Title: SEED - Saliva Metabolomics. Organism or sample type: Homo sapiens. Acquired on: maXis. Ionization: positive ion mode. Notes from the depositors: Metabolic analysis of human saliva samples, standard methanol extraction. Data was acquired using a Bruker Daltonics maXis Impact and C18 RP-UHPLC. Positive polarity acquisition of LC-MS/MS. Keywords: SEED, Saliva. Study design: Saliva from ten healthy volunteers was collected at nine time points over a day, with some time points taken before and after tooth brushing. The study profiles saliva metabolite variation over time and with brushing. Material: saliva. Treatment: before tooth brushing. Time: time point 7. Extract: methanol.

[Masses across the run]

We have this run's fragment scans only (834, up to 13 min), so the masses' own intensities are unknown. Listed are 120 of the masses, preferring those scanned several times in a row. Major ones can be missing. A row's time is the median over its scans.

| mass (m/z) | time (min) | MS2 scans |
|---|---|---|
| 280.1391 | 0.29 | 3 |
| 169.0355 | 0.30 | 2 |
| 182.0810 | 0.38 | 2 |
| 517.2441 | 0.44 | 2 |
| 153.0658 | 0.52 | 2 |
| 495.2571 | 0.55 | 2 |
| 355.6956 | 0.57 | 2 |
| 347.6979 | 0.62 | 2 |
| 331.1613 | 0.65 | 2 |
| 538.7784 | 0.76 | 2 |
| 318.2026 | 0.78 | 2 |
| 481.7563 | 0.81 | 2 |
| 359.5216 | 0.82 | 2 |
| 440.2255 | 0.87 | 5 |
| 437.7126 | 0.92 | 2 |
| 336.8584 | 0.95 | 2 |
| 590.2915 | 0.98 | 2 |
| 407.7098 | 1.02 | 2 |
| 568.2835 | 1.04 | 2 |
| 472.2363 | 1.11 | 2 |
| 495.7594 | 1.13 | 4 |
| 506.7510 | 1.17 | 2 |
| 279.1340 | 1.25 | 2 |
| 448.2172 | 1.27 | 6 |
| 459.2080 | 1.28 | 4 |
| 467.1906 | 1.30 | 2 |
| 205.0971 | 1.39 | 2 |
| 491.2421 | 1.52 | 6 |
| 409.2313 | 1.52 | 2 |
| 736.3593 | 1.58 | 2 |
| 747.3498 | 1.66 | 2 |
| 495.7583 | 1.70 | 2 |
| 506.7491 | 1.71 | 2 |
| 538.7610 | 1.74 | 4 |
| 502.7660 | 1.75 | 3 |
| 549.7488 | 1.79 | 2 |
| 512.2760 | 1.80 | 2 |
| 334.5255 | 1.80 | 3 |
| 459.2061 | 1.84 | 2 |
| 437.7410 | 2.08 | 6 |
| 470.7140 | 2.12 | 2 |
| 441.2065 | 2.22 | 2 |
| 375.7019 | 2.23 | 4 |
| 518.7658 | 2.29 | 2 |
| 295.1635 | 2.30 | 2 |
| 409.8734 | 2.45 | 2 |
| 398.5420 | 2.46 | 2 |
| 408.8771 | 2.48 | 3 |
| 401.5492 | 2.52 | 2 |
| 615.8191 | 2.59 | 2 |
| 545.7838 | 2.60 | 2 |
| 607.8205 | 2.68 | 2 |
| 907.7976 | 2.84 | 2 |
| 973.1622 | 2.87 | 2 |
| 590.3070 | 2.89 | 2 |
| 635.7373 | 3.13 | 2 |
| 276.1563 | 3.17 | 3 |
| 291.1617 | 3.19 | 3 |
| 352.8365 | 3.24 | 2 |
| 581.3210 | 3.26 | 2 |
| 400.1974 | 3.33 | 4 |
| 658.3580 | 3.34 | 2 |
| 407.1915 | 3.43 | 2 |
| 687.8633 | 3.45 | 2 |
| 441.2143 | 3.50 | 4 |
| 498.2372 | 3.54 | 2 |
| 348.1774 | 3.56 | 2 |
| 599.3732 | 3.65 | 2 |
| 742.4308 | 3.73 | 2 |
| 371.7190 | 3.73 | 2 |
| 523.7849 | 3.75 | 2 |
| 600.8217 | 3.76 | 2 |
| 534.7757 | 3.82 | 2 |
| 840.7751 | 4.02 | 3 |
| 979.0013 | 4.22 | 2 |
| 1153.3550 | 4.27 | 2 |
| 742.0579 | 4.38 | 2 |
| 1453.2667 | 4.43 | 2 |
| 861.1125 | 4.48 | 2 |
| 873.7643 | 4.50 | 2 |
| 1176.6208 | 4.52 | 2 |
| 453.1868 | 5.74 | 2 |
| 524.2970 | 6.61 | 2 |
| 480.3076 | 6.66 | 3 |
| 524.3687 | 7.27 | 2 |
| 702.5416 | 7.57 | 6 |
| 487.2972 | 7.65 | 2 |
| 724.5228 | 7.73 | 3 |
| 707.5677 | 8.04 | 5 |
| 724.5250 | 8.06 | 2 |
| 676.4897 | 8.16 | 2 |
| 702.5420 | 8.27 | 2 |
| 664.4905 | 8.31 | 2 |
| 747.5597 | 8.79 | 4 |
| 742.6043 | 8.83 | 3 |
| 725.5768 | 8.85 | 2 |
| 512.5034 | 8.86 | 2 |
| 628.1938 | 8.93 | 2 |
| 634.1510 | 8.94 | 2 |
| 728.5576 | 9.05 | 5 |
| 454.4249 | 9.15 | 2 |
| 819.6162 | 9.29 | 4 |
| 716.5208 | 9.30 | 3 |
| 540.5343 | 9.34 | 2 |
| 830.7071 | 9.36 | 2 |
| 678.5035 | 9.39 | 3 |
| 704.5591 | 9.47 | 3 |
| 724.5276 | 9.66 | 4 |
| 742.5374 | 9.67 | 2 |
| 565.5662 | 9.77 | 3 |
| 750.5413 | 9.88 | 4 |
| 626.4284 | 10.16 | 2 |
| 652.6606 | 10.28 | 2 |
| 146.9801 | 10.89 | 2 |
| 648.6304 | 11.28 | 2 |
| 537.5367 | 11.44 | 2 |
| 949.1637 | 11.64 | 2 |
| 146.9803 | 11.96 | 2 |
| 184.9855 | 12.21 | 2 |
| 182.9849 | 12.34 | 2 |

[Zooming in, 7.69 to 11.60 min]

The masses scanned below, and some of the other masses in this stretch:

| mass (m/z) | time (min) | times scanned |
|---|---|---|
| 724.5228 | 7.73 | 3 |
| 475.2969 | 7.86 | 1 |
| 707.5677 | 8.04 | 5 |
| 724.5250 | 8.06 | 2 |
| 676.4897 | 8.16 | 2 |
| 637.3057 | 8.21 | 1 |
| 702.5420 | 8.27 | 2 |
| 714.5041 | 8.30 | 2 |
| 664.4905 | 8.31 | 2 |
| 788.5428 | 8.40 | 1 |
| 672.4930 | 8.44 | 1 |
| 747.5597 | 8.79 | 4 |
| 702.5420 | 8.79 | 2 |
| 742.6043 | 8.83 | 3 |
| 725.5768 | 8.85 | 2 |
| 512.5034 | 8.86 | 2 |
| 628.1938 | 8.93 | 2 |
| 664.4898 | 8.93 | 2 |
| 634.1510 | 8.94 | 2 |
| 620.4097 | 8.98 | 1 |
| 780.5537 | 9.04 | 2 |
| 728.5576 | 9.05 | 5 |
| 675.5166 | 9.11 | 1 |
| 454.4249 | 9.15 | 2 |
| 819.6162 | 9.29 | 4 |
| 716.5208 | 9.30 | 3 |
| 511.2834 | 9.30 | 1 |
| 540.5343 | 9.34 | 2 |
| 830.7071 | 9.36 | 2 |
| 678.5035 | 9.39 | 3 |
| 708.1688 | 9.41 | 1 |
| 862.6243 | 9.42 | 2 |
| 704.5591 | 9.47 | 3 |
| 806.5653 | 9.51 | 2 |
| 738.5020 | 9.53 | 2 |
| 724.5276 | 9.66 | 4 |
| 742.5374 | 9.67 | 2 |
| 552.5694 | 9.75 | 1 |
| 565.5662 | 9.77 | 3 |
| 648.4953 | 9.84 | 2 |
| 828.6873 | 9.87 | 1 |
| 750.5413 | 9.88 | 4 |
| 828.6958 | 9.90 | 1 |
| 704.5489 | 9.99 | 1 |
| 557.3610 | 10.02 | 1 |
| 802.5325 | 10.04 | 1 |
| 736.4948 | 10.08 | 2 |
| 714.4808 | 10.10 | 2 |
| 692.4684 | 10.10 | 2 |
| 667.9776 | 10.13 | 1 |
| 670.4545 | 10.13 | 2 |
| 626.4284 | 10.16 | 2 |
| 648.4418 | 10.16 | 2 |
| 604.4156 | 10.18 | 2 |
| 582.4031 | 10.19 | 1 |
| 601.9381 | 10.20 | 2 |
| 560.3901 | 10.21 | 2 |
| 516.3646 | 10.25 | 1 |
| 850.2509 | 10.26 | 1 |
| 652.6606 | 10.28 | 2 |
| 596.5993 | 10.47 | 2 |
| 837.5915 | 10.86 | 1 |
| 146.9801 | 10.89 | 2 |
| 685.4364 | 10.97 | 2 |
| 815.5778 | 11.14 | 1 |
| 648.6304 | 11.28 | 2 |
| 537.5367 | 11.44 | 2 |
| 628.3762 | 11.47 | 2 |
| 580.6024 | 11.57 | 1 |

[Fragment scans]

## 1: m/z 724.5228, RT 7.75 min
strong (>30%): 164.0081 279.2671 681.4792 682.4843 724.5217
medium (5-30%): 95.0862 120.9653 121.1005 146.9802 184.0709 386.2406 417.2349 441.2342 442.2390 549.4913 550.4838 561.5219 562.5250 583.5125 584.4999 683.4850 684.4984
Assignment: Tentatively the lipid PE O-34:2 (C39H76NO7P, [M+Na]+). Another ion of the same compound would help confirm this.
Peak formulas, by exact mass: 95.0862 = C7H11+; 121.1005 = C9H13+; 146.9802 = C2H5NaO4P+; 164.0081 = C2H8NNaO4P+; 386.2406 = C18H38NNaO4P+; 441.2342 = C21H39NaO6P+; 583.5125 = C34H73NaO3P+ (C5H3NO4 lost); 681.4792 = C37H71NaO7P+ (C2H5N lost); 724.5217 = precursor

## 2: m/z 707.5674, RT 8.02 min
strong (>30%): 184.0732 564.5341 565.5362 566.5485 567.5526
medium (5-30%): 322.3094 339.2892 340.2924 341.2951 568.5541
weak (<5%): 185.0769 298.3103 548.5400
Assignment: The ion is C38H80N2O7P+. This scan alone may not settle the call.
Peak formulas, by exact mass: 184.0732 = C5H15NO4P+; 298.3103 = C19H40NO+; 322.3094 = C21H40NO+; 548.5400 = C36H70NO2+; 564.5341 = C36H70NO3+; 566.5485 = C36H72NO3+ (C2H8NO4P lost)

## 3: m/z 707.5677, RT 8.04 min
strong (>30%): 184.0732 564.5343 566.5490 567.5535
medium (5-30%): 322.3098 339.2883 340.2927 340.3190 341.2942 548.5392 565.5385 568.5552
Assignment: The ion is C38H80N2O7P+. This scan alone may not settle the call.
Peak formulas, by exact mass: 184.0732 = C5H15NO4P+; 322.3098 = C21H40NO+; 340.3190 = C21H42NO2+; 548.5392 = C36H70NO2+; 564.5343 = C36H70NO3+; 566.5490 = C36H72NO3+ (C2H8NO4P lost)

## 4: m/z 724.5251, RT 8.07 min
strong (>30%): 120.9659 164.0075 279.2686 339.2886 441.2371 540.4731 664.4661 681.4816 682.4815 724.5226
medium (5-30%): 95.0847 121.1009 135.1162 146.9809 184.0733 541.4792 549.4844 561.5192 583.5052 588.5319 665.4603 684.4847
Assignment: Tentative composition C39H76NNaO7P+.
Peak formulas, by exact mass: 95.0847 = C7H11+; 121.1009 = C9H13+; 135.1162 = C10H15+; 146.9809 = C2H5NaO4P+; 164.0075 = C2H8NNaO4P+; 279.2686 = C19H35O+; 441.2371 = C21H39NaO6P+; 583.5052 = C37H68NaO3+ (C2H8NO4P lost); 664.4661 = C36H68NNaO6P+ (C3H8O lost); 681.4816 = C37H71NaO7P+ (C2H5N lost); 682.4815 = C36H70NNaO7P+ (C3H6 lost); 724.5226 = precursor

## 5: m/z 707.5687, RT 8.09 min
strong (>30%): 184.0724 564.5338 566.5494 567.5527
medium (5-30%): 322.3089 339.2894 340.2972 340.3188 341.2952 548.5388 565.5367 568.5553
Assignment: The ion is C38H80N2O7P+. Likely class: Organic phosphoric acids and derivatives. This scan alone may not settle the call.
Peak formulas, by exact mass: 184.0724 = C5H15NO4P+; 322.3089 = C21H40NO+; 340.2972 = C24H38N+; 340.3188 = C21H42NO2+; 548.5388 = C36H70NO2+; 564.5338 = C36H70NO3+; 566.5494 = C36H72NO3+ (C2H8NO4P lost)

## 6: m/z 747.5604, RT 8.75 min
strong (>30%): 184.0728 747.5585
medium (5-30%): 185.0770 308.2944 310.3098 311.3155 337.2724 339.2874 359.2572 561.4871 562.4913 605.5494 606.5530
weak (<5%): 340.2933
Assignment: Tentative formulas, best first: C40H80N2O8P+ 0.09.

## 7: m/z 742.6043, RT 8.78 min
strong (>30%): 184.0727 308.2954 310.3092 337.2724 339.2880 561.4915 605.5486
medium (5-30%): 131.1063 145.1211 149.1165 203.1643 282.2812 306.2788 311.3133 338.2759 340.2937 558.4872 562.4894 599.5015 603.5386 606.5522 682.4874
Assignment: Small ions: 149.1165 C7H17O3+.

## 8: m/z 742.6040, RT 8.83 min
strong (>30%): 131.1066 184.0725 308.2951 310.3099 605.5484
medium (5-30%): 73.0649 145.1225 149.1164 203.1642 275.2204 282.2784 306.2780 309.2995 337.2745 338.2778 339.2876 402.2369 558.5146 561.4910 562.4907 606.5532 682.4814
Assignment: Small ions: 149.1164 C7H17O3+.

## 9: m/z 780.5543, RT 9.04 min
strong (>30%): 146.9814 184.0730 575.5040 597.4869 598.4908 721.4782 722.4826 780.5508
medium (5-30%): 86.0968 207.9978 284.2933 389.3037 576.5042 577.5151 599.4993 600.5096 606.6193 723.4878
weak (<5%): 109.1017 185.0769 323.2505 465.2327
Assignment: Tentative composition C42H80NNaO8P+. Likely class: Glycerophospholipids.
Peak formulas, by exact mass: 86.0968 = C5H12N+; 109.1017 = C8H13+; 146.9814 = C2H5NaO4P+; 207.9978 = C3H8NNaO6P+; 284.2933 = C18H38NO+; 606.6193 = C40H80NO2+ (C2NaO6P lost); 721.4782 = C39H71NaO8P+ (C3H9N lost); 780.5508 = precursor

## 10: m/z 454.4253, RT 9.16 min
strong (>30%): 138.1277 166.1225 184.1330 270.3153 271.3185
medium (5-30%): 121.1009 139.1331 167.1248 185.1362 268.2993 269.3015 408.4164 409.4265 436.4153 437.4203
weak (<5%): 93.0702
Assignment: [M+H]+ of C28H55NO3; a weak lead is 10-(octadecylamino)-10-oxodecanoic acid, CCCCCCCCCCCCCCCCCCNC(=O)CCCCCCCCC(=O)O or something close to it. Likely class: Fatty Acyls.
Peak formulas, by exact mass: 93.0702 = C7H9+; 121.1009 = C9H13+; 138.1277 = C9H16N+; 166.1225 = C10H16NO+; 184.1330 = C10H18NO2+; 268.2993 = C18H38N+ (C10H18O3 lost); 270.3153 = C18H40N+ (C10H16O3 lost); 408.4164 = C27H54NO+ (CH2O2 lost); 436.4153 = C28H54NO2+ (H2O lost)

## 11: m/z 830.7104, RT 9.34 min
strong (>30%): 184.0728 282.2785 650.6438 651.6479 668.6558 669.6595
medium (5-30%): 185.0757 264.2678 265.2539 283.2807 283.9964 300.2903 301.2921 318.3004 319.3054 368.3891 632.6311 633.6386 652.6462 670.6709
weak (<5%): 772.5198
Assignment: Precursor loses C6H10O5 to 668.6558, C6H12O6 to 650.6438.

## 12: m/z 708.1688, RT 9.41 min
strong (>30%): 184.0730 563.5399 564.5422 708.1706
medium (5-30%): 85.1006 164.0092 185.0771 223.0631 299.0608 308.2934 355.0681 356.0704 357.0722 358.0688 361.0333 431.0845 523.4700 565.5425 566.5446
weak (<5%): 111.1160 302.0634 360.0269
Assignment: Small ions: 111.1160 C8H15+, 85.1006 C6H13+.

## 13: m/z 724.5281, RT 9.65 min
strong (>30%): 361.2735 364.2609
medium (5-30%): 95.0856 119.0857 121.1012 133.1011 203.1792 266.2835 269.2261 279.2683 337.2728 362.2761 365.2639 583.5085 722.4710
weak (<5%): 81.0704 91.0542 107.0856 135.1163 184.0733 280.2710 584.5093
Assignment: Tentatively the lipid PE O-36:5 (C41H74NO7P, [M+H]+).
Peak formulas, by exact mass: 81.0704 = C6H9+; 91.0542 = C7H7+; 95.0856 = C7H11+; 107.0856 = C8H11+; 119.0857 = C9H11+; 121.1012 = C9H13+; 133.1011 = C10H13+; 135.1163 = C10H15+; 184.0733 = C5H15NO4P+; 203.1792 = C15H23+; 266.2835 = C18H36N+; 269.2261 = C20H29+; 279.2683 = C19H35O+; 337.2728 = C21H37O3+; 361.2735 = C23H37O3+; 583.5085 = C39H67O3+ (C2H8NO4P lost)

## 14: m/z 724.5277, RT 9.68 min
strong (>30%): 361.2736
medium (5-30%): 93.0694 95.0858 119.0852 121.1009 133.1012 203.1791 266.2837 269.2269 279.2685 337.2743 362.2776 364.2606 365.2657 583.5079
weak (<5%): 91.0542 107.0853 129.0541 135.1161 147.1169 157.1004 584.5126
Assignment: Tentatively the lipid PE O-36:5 (C41H74NO7P, [M+H]+).
Peak formulas, by exact mass: 91.0542 = C7H7+; 93.0694 = C7H9+; 95.0858 = C7H11+; 107.0853 = C8H11+; 119.0852 = C9H11+; 121.1009 = C9H13+; 129.0541 = C6H9O3+; 133.1012 = C10H13+; 135.1161 = C10H15+; 147.1169 = C11H15+; 157.1004 = C12H13+; 203.1791 = C15H23+; 266.2837 = C18H36N+; 269.2269 = C20H29+; 279.2685 = C19H35O+; 337.2743 = C21H37O3+; 361.2736 = C23H37O3+; 583.5079 = C39H67O3+ (C2H8NO4P lost)

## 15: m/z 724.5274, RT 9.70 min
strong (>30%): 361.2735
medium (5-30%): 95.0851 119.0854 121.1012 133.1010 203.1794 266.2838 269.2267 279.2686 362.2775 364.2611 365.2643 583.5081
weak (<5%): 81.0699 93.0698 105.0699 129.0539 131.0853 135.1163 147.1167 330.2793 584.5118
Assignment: Tentatively the lipid PE O-36:5 (C41H74NO7P, [M+H]+).
Peak formulas, by exact mass: 81.0699 = C6H9+; 93.0698 = C7H9+; 95.0851 = C7H11+; 105.0699 = C8H9+; 119.0854 = C9H11+; 121.1012 = C9H13+; 129.0539 = C6H9O3+; 131.0853 = C10H11+; 133.1010 = C10H13+; 135.1163 = C10H15+; 147.1167 = C11H15+; 203.1794 = C15H23+; 266.2838 = C18H36N+; 269.2267 = C20H29+; 279.2686 = C19H35O+; 330.2793 = C22H36NO+; 361.2735 = C23H37O3+; 583.5081 = C39H67O3+ (C2H8NO4P lost); 584.5118 = C35H71NO3P+ (C6H4O4 lost)

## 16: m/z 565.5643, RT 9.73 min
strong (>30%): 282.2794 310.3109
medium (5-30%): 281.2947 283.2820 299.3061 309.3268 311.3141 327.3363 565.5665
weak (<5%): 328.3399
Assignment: Likely N-[2-(hexadecanoylamino)ethyl]octadecanamide, CCCCCCCCCCCCCCCCCC(=O)NCCNC(=O)CCCCCCCCCCCCCCC or a close isomer (C36H72N2O2, [M+H]+). Likely class: Fatty Acyls.
Peak formulas, by exact mass: 281.2947 = C18H37N2+; 282.2794 = C18H36NO+; 299.3061 = C18H39N2O+; 309.3268 = C20H41N2+; 310.3109 = C20H40NO+; 327.3363 = C20H43N2O+; 565.5665 = precursor

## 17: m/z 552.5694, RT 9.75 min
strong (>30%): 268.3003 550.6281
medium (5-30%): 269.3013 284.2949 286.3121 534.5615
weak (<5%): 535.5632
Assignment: Likely formula C36H73NO2 ([M+H]+, ion C36H74NO2+).

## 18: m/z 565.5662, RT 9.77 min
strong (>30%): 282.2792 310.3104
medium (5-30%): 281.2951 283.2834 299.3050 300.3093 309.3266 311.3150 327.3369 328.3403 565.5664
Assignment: Likely N-[2-(hexadecanoylamino)ethyl]octadecanamide, CCCCCCCCCCCCCCCCCC(=O)NCCNC(=O)CCCCCCCCCCCCCCC or a close isomer (C36H72N2O2, [M+H]+). Likely class: Fatty Acyls.
Peak formulas, by exact mass: 281.2951 = C18H37N2+; 282.2792 = C18H36NO+; 299.3050 = C18H39N2O+; 309.3266 = C20H41N2+; 310.3104 = C20H40NO+; 327.3369 = C20H43N2O+; 565.5664 = precursor

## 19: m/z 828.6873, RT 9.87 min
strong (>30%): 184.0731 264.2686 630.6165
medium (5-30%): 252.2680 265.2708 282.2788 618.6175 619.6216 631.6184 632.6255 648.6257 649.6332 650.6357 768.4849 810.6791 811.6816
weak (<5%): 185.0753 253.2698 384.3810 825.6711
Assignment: C48H93NO9, [M+H]+: HexCer 42:1;O3 or an isomer (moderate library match). Only the total of carbons and double bonds is known.
Peak formulas, by exact mass: 252.2680 = C17H34N+; 264.2686 = C18H34N+; 618.6175 = C41H80NO2+; 630.6165 = C42H80NO2+ (C6H14O7 lost)

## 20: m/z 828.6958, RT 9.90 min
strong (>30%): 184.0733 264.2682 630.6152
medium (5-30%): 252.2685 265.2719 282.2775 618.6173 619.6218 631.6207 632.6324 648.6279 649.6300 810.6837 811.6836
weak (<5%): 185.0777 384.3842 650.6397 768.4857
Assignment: Tentative: HexCer 42:1;O3 (C48H93NO9, [M+H]+). Only the total of carbons and double bonds is known. Class: hexosylceramide.
Peak formulas, by exact mass: 252.2685 = C17H34N+; 264.2682 = C18H34N+; 282.2775 = C18H36NO+; 618.6173 = C41H80NO2+; 630.6152 = C42H80NO2+ (C6H14O7 lost); 632.6324 = C42H82NO2+ (C6H12O7 lost); 648.6279 = C42H82NO3+ (C6H12O6 lost); 810.6837 = C48H92NO8+ (H2O lost)

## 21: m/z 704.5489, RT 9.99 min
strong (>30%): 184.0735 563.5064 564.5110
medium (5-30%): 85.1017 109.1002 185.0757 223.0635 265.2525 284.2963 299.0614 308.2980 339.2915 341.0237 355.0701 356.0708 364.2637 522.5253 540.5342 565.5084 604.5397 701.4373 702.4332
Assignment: Tentative formulas, best first: C42H74NO7+ 0.17. Small ions: 85.1017 C6H13+.

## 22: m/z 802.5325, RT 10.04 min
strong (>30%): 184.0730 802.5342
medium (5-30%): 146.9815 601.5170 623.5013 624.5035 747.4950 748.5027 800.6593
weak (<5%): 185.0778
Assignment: Probably PC 38:8, C46H76NO8P, as [M+H]+.
Peak formulas, by exact mass: 184.0730 = C5H15NO4P+; 601.5170 = C39H69O4+; 747.4950 = C43H72O8P+ (C3H5N lost); 748.5027 = C46H71NO5P+ (3 H2O lost); 802.5342 = precursor

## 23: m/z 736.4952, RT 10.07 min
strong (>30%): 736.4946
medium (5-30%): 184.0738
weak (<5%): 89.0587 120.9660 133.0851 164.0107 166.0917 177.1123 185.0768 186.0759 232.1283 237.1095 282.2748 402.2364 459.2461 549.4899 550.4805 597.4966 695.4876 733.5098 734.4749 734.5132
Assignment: Tentative composition C41H71NO8P+.
Peak formulas, by exact mass: 164.0107 = C4H7NO4P+; 237.1095 = C13H17O4+; 459.2461 = C23H40O7P+; 550.4805 = C34H64NO4+ (C7H7O4P lost); 736.4946 = precursor

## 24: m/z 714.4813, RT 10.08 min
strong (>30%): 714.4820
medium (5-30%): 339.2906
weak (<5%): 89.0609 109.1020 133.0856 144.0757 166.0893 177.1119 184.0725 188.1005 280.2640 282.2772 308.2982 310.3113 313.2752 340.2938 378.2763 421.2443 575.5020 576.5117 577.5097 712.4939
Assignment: Small ions: 109.1020 C8H13+, 89.0609 C4H9O2+.

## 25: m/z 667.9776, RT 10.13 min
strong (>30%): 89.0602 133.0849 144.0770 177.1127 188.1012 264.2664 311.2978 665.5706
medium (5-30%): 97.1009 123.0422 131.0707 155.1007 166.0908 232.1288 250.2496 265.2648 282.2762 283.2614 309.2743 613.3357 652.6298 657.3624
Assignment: Small ions: 97.1009 C7H13+, 89.0602 C4H9O2+.

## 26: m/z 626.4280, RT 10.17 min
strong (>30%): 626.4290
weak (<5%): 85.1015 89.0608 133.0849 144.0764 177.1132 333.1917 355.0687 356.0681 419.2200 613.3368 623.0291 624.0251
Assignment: Small ions: 89.0608 C4H9O2+, 85.1015 C6H13+.

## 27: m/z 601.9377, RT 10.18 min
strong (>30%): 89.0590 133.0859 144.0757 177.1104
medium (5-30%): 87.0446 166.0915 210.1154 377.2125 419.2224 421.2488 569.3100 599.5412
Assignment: Small ions: 89.0590 C4H9O2+, 87.0446 C4H7O2+.

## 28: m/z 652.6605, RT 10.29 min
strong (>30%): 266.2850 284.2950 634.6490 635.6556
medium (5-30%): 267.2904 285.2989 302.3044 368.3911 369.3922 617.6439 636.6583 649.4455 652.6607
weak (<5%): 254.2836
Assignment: Cer 42:0;O2, C42H85NO3, [M+H]+ (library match).
Peak formulas, by exact mass: 254.2836 = C17H36N+; 266.2850 = C18H36N+; 284.2950 = C18H38NO+; 302.3044 = C18H40NO2+; 634.6490 = C42H84NO2+ (H2O lost); 652.6607 = precursor

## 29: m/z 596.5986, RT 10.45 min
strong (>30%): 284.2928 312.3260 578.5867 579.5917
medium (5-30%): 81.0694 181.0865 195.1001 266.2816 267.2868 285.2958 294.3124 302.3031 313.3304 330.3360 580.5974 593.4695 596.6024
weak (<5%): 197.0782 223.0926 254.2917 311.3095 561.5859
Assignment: Tentative: Cer 38:0;O2 (C38H77NO3, [M+H]+). Sum composition; the individual chains are not resolved. (ceramide).
Peak formulas, by exact mass: 266.2816 = C18H36N+; 284.2928 = C18H38NO+; 294.3124 = C20H40N+; 302.3031 = C18H40NO2+; 312.3260 = C20H42NO+; 330.3360 = C20H44NO2+; 578.5867 = C38H76NO2+ (H2O lost); 596.6024 = precursor

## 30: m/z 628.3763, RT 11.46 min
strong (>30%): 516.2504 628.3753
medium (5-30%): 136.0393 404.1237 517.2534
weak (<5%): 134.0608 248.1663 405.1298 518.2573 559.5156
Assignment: C38H49N3O5, [M+H]+: Bemotrizinol or an isomer (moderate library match). c1cc(-c2nc(-c3ccc(OCC(CC)CCCC)cc3O)nc(-c3ccc(OCC(CC)CCCC)cc3O)n2)ccc1OC.
Peak formulas, by exact mass: 134.0608 = C8H8NO+; 136.0393 = C7H6NO2+; 404.1237 = C22H18N3O5+; 516.2504 = C30H34N3O5+ (C8H16 lost); 628.3753 = precursor

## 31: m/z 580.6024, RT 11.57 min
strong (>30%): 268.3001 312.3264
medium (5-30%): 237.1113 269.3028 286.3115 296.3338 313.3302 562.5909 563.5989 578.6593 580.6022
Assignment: Likely formula C38H77NO2 ([M+H]+, ion C38H78NO2+).
Peak formulas, by exact mass: 268.3001 = C18H38N+; 286.3115 = C18H40NO+; 312.3264 = C20H42NO+; 562.5909 = C38H76NO+ (H2O lost); 580.6022 = precursor

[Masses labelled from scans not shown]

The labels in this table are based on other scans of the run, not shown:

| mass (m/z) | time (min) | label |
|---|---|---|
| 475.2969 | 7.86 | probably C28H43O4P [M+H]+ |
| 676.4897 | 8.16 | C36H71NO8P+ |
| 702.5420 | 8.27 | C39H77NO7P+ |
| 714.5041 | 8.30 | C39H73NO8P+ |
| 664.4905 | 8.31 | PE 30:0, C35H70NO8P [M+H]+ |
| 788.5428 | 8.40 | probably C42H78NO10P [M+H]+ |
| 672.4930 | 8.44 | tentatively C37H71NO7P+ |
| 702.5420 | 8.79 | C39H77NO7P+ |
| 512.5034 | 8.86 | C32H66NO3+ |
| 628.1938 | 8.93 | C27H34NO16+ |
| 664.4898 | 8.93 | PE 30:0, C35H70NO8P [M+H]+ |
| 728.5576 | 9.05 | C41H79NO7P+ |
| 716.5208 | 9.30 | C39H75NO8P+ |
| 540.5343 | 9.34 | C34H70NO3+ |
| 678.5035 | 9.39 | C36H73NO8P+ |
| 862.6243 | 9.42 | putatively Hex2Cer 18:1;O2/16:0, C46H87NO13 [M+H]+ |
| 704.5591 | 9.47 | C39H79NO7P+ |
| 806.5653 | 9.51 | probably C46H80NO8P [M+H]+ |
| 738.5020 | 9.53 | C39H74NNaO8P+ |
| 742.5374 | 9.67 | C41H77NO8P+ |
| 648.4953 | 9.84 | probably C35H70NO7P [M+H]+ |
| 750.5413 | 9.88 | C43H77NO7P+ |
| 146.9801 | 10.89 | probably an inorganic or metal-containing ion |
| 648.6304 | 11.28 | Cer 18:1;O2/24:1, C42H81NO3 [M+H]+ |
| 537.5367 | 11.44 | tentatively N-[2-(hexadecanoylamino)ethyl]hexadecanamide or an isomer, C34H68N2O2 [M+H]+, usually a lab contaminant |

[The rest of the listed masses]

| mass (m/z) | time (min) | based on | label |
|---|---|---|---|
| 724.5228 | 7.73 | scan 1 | tentatively PE O-34:2, C39H76NO7P [M+Na]+ |
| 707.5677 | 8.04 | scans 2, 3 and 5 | probably C38H80N2O7P+ |
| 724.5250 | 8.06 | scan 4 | tentatively C39H76NNaO7P+ |
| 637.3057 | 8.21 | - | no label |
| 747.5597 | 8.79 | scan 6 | no label |
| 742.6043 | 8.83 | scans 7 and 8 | no label |
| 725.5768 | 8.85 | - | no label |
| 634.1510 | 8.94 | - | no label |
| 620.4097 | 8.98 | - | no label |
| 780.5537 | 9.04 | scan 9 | tentatively C42H80NNaO8P+ |
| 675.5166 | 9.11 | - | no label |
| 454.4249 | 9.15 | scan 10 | tentatively 10-(octadecylamino)-10-oxodecanoic acid or an isomer, C28H55NO3 [M+H]+, usually a lab contaminant |
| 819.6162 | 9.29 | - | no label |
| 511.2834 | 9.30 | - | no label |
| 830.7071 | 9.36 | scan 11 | no label |
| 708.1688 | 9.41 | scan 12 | no label |
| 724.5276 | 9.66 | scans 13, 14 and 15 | tentatively PE O-36:5, C41H74NO7P [M+H]+ |
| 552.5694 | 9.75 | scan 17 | probably C36H73NO2 [M+H]+ |
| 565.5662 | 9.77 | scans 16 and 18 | likely N-[2-(hexadecanoylamino)ethyl]octadecanamide or an isomer, C36H72N2O2 [M+H]+, usually a lab contaminant |
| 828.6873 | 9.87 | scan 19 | tentatively HexCer 42:1;O3 or an isomer, C48H93NO9 [M+H]+ |
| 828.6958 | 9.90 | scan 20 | tentatively HexCer 42:1;O3 or an isomer, C48H93NO9 [M+H]+ |
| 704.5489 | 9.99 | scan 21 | no label |
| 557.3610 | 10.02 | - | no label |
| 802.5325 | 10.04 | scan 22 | likely PC 38:8, C46H76NO8P [M+H]+ |
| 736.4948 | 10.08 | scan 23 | tentatively C41H71NO8P+, in a PEG-type series, so probably a contaminant |
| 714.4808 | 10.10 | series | probably a PEG-type polymer or detergent, in a series with steps of C2H4O |
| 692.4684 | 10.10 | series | probably a PEG-type polymer or detergent, in a series with steps of C2H4O |
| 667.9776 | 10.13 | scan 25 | no label |
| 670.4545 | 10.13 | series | probably a PEG-type polymer or detergent, in a series with steps of C2H4O |
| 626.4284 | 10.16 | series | probably a PEG-type polymer or detergent, in a series with steps of C2H4O |
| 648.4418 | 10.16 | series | probably a PEG-type polymer or detergent, in a series with steps of C2H4O |
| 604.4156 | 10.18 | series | probably a PEG-type polymer or detergent, in a series with steps of C2H4O |
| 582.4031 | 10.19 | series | probably a PEG-type polymer or detergent, in a series with steps of C2H4O |
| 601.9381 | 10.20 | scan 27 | no label |
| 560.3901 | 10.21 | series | probably a PEG-type polymer or detergent, in a series with steps of C2H4O |
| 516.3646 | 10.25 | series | probably a PEG-type polymer or detergent, in a series with steps of C2H4O |
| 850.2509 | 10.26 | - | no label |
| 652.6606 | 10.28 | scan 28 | putatively Cer 42:0;O2, C42H85NO3 [M+H]+ |
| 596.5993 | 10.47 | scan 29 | tentatively Cer 38:0;O2 or an isomer, C38H77NO3 [M+H]+ |
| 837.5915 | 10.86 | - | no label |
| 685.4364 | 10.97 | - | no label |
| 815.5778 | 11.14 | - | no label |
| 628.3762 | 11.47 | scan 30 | tentatively Bemotrizinol or an isomer, C38H49N3O5 [M+H]+, usually a lab contaminant |
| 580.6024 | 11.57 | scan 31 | probably C38H77NO2 [M+H]+ |